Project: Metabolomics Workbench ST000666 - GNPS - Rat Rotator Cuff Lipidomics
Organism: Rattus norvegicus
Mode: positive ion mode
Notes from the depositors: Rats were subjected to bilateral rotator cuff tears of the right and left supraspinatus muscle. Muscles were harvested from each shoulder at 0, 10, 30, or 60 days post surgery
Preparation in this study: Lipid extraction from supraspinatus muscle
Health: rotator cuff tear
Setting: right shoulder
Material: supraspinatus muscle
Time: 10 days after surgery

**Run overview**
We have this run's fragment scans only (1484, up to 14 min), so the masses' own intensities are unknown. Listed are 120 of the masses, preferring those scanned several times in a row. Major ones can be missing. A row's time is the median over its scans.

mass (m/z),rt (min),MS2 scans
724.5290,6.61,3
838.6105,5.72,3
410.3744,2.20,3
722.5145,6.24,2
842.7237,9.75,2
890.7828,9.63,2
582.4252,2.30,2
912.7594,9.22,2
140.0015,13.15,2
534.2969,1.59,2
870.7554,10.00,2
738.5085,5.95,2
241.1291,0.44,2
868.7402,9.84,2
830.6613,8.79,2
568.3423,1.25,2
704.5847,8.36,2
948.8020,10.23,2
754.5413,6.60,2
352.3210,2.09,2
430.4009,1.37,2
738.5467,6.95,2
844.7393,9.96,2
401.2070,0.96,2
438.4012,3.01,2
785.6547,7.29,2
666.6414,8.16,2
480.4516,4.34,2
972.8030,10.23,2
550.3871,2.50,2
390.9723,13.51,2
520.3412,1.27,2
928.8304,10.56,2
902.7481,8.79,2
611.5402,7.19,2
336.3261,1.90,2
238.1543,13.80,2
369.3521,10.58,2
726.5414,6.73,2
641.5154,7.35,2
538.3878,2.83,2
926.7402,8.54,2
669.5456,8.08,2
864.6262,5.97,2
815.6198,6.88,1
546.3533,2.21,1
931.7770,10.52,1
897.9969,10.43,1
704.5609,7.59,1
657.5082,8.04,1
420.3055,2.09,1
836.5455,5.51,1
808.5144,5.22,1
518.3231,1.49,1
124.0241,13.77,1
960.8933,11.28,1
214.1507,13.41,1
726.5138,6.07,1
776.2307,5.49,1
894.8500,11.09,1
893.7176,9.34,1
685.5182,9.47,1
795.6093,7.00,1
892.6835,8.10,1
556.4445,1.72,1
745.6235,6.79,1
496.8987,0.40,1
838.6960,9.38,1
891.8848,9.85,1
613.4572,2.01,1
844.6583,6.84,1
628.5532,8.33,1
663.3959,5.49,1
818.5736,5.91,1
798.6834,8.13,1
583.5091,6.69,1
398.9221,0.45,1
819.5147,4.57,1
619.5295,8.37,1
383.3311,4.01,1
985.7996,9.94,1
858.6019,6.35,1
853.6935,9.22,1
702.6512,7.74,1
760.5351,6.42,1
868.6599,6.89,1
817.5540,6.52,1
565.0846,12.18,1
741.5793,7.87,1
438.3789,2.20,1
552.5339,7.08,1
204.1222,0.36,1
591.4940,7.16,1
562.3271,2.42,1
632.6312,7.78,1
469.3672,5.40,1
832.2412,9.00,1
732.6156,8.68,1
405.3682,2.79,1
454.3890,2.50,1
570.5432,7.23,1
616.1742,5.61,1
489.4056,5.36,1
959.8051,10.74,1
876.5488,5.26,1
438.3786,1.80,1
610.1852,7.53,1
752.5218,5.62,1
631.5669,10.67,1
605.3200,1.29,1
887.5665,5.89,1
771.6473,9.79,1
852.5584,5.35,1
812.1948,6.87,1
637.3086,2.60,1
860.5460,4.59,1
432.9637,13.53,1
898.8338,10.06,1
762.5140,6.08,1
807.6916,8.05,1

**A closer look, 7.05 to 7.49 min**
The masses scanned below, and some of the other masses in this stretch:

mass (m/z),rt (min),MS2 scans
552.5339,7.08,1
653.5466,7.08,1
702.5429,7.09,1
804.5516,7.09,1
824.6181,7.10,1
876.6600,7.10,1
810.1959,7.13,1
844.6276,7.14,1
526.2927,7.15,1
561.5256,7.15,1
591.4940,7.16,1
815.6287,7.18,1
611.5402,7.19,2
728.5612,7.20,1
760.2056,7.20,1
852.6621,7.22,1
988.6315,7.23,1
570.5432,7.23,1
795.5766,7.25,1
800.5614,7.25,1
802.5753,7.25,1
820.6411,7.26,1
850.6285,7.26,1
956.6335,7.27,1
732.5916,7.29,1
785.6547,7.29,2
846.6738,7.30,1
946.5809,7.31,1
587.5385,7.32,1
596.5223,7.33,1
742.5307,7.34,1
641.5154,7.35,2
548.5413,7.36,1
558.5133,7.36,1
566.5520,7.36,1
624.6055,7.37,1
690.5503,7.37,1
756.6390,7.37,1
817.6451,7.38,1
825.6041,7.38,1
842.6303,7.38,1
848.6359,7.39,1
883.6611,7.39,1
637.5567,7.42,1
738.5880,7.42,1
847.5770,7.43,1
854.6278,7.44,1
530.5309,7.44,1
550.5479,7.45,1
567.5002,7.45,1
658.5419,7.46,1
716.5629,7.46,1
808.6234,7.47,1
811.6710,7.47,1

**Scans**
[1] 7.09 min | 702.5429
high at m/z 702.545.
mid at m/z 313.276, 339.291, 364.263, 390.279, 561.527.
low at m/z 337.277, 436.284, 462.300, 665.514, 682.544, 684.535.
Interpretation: Ion C39H77NO7P+, likely [M+H]+ of C39H76NO7P; structure open. Confidence 0.97. Class: Glycerophospholipids.
Fragment ions: m/z 313.276 C19H37O3+; m/z 337.277 C24H35N+•; m/z 339.291 C21H39O3+; m/z 390.279 C20H41NO4P+; m/z 436.284 C21H43NO6P+; m/z 462.300 C23H45NO6P+; m/z 561.527 C37H69O3+; m/z 684.535 C39H75NO6P+ (H2O lost); m/z 702.545 C39H77NO7P+ (precursor)

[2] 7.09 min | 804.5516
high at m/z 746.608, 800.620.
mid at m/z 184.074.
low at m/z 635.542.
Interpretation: Best ion formula, uncertain: C46H79NO8P+. A better scan would help confirm this. Some main peaks are unassigned, so the spectrum may be mixed.

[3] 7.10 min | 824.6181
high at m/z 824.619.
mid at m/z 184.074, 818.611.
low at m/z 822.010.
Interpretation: Ion formula C47H87NO8P+; adduct and structure open.

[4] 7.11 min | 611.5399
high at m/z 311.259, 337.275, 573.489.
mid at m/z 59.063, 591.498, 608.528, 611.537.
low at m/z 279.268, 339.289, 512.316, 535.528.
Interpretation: Likely inorganic or metal-containing ion. A better scan would help confirm this. Confidence 0.78.

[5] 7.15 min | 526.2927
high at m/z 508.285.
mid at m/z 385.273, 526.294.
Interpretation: Lipid: LPE 22:6 (C27H44NO7P, [M+H]+). Double-bond position and branching are not determined.
Fragment ions: m/z 508.285 C27H43NO6P+ (H2O lost); m/z 526.294 C27H45NO7P+ (precursor)

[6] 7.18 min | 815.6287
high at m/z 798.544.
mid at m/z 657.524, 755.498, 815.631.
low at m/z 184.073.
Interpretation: Best ion formula, uncertain: C45H88N2O8P+. Some main peaks are unassigned, so the spectrum may be mixed.

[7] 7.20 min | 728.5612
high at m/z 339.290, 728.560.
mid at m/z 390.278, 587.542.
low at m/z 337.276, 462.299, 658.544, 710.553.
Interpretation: Ion formula C41H79NO7P+; adduct and structure open. Confidence 1.00. Class: Glycerophospholipids.
Fragment ions: m/z 337.276 C21H37O3+; m/z 339.290 C21H39O3+; m/z 462.299 C23H45NO6P+; m/z 587.542 C39H71O3+; m/z 710.553 C41H77NO6P+ (H2O lost); m/z 728.560 C41H79NO7P+ (precursor)

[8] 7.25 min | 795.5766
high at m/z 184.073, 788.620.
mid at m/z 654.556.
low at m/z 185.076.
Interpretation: Best ion formula, uncertain: C45H81NO8P+. What was isolated is the M+1 isotope of that ion. Confidence 0.80.

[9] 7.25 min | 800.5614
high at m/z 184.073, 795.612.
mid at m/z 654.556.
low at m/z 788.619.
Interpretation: Best ion formula, uncertain: C47H79NO7P+.

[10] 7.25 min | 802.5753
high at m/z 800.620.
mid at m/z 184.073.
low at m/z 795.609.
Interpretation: Best ion formula, uncertain: C47H81NO7P+. A better scan would help confirm this. Some main peaks are unassigned, so the spectrum may be mixed.

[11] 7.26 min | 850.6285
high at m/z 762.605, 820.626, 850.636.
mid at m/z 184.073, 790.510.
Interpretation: Best ion formula, uncertain: C49H89NO8P+.
Fragment ions: m/z 184.073 C5H15NO4P+; m/z 820.626 C48H87NO7P+ (CH2O lost); m/z 850.636 C49H89NO8P+ (precursor)

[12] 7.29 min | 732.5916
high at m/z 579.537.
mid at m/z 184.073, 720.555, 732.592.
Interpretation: Likely the lipid PE O-36:1 (C41H82NO7P, [M+H]+). A better scan would help confirm this. Confidence 0.79.
Fragment ions: m/z 184.073 C5H15NO4P+; m/z 579.537 C37H71O4+; m/z 732.592 C41H83NO7P+ (precursor)

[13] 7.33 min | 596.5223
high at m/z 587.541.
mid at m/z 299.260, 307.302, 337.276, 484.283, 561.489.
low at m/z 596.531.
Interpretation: Best ion formula, uncertain: C36H70NO5+. A better scan would help confirm this. Some main peaks are unassigned, so the spectrum may be mixed.

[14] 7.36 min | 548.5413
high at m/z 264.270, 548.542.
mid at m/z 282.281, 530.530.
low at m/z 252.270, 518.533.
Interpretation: Ion formula C36H70NO2+; adduct and structure open. Confidence 1.00. Class: Sphingolipids.
Fragment ions: m/z 252.270 C17H34N+; m/z 264.270 C18H34N+; m/z 282.281 C18H36NO+; m/z 518.533 C35H68NO+ (CH2O lost); m/z 530.530 C36H68NO+ (H2O lost); m/z 548.542 C36H70NO2+ (precursor)

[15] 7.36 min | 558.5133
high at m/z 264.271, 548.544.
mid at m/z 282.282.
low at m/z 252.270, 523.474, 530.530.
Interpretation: Best ion formula, uncertain: C33H68NO5+. A better scan would help confirm this. Confidence 0.76.
Fragment ions: m/z 252.270 C17H34N+; m/z 264.271 C18H34N+; m/z 523.474 C33H63O4+ (H2O + NH3 lost)

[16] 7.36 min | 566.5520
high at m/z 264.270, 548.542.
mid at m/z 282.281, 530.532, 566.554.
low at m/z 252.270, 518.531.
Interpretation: [M+H]+ of Cer 18:1;O2/18:0, C36H71NO3 (rule-based lipid annotation).
Fragment ions: m/z 252.270 C17H34N+; m/z 264.270 C18H34N+; m/z 282.281 C18H36NO+; m/z 518.531 C35H68NO+ (CH4O2 lost); m/z 530.532 C36H68NO+ (2 H2O lost); m/z 548.542 C36H70NO2+ (H2O lost); m/z 566.554 C36H72NO3+ (precursor)

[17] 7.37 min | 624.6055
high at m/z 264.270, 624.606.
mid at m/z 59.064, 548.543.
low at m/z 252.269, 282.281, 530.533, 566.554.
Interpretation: Likely inorganic or metal-containing ion. A better scan would help confirm this. Confidence 0.78.

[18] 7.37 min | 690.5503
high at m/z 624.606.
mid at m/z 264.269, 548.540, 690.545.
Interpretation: Likely inorganic or metal-containing ion. Confidence 0.65.

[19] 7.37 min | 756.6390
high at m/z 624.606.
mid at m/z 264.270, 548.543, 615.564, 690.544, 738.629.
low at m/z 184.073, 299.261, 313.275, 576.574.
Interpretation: Likely the lipid HexCer 38:1;O2 (C44H85NO8, [M+H]+). Confidence 0.89.
Fragment ions: m/z 264.270 C18H34N+; m/z 313.275 C19H37O3+; m/z 548.543 C36H70NO2+; m/z 576.574 C38H74NO2+; m/z 738.629 C44H84NO7+ (H2O lost)

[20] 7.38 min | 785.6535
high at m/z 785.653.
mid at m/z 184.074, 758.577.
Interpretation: Lipid: SM 40:2;O2 (C45H89N2O6P, [M+H]+).
Fragment ions: m/z 184.074 C5H15NO4P+; m/z 785.653 C45H90N2O6P+ (precursor)

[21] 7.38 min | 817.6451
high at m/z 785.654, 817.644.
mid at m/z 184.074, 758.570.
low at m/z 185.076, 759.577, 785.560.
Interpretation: Best ion formula, uncertain: C45H90N2O8P+. Another ion of the same compound would help confirm this.

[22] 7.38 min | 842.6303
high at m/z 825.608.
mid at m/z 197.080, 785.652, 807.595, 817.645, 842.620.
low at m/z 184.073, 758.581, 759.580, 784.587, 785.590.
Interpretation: Mass differences fit NH3 to 825.608, H2O + NH3 to 807.595. Formula: undetermined. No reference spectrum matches.

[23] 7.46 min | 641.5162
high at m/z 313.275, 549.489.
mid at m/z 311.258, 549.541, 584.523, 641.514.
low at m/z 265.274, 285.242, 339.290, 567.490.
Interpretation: Best ion formula, uncertain: C41H69O5+.
Fragment ions: m/z 311.258 C19H35O3+; m/z 313.275 C19H37O3+; m/z 339.290 C21H39O3+; m/z 549.489 C35H65O4+ (C6H4O lost); m/z 641.514 C41H69O5+ (precursor)

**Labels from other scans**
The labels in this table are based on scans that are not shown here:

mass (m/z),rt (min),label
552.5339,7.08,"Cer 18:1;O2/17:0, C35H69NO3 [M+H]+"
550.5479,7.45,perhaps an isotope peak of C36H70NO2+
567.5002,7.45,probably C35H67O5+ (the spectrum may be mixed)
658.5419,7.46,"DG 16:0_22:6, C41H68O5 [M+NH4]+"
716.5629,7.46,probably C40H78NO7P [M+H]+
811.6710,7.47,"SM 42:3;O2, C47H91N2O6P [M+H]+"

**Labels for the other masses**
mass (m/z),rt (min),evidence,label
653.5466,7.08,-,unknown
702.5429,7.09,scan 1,probably C39H76NO7P [M+H]+
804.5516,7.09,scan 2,tentatively C46H79NO8P+ (the spectrum may be mixed)
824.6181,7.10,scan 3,probably C47H87NO8P+
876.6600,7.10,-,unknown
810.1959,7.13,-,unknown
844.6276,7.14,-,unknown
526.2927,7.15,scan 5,"LPE 22:6, C27H44NO7P [M+H]+"
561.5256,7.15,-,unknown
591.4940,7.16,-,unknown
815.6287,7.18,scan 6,tentatively C45H88N2O8P+ (the spectrum may be mixed)
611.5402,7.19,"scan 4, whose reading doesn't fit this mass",unknown
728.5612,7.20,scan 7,C41H79NO7P+
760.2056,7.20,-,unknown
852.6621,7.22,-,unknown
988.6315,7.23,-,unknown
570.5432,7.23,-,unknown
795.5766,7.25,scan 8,perhaps an isotope peak of C45H81NO8P+
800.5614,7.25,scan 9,tentatively C47H79NO7P+
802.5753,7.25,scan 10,tentatively C47H81NO7P+ (the spectrum may be mixed)
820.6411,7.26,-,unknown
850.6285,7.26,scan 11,tentatively C49H89NO8P+
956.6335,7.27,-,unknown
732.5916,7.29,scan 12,"likely PE O-36:1, C41H82NO7P [M+H]+"
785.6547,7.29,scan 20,"SM 40:2;O2, C45H89N2O6P [M+H]+"
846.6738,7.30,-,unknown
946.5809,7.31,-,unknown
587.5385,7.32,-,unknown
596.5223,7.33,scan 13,tentatively C36H70NO5+ (the spectrum may be mixed)
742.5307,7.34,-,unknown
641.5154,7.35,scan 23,tentatively C41H69O5+
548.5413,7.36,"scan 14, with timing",probably [M+H-H2O]+ of the molecule that gives 566.5520 (Cer 18:1;O2/18:0)
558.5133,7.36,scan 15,tentatively C33H68NO5+
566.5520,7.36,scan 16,"Cer 18:1;O2/18:0, C36H71NO3 [M+H]+"
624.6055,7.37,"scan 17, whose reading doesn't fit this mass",unknown
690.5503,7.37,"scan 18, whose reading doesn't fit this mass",unknown
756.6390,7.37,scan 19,"likely HexCer 38:1;O2, C44H85NO8 [M+H]+"
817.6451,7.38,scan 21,tentatively C45H90N2O8P+
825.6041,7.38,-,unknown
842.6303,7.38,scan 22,unknown
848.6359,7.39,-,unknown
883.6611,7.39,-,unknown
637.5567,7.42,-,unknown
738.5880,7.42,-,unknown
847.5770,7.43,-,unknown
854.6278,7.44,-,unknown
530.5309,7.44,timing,probably [M+H-2H2O]+ of the molecule that gives 566.5520 (Cer 18:1;O2/18:0)
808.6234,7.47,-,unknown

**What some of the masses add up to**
- At 7.36 min, 3 masses probably come from one molecule, Cer 18:1;O2/18:0 (C36H71NO3): 566.5520 [M+H]+, 548.5413 [M+H-H2O]+ and 530.5309 [M+H-2H2O]+.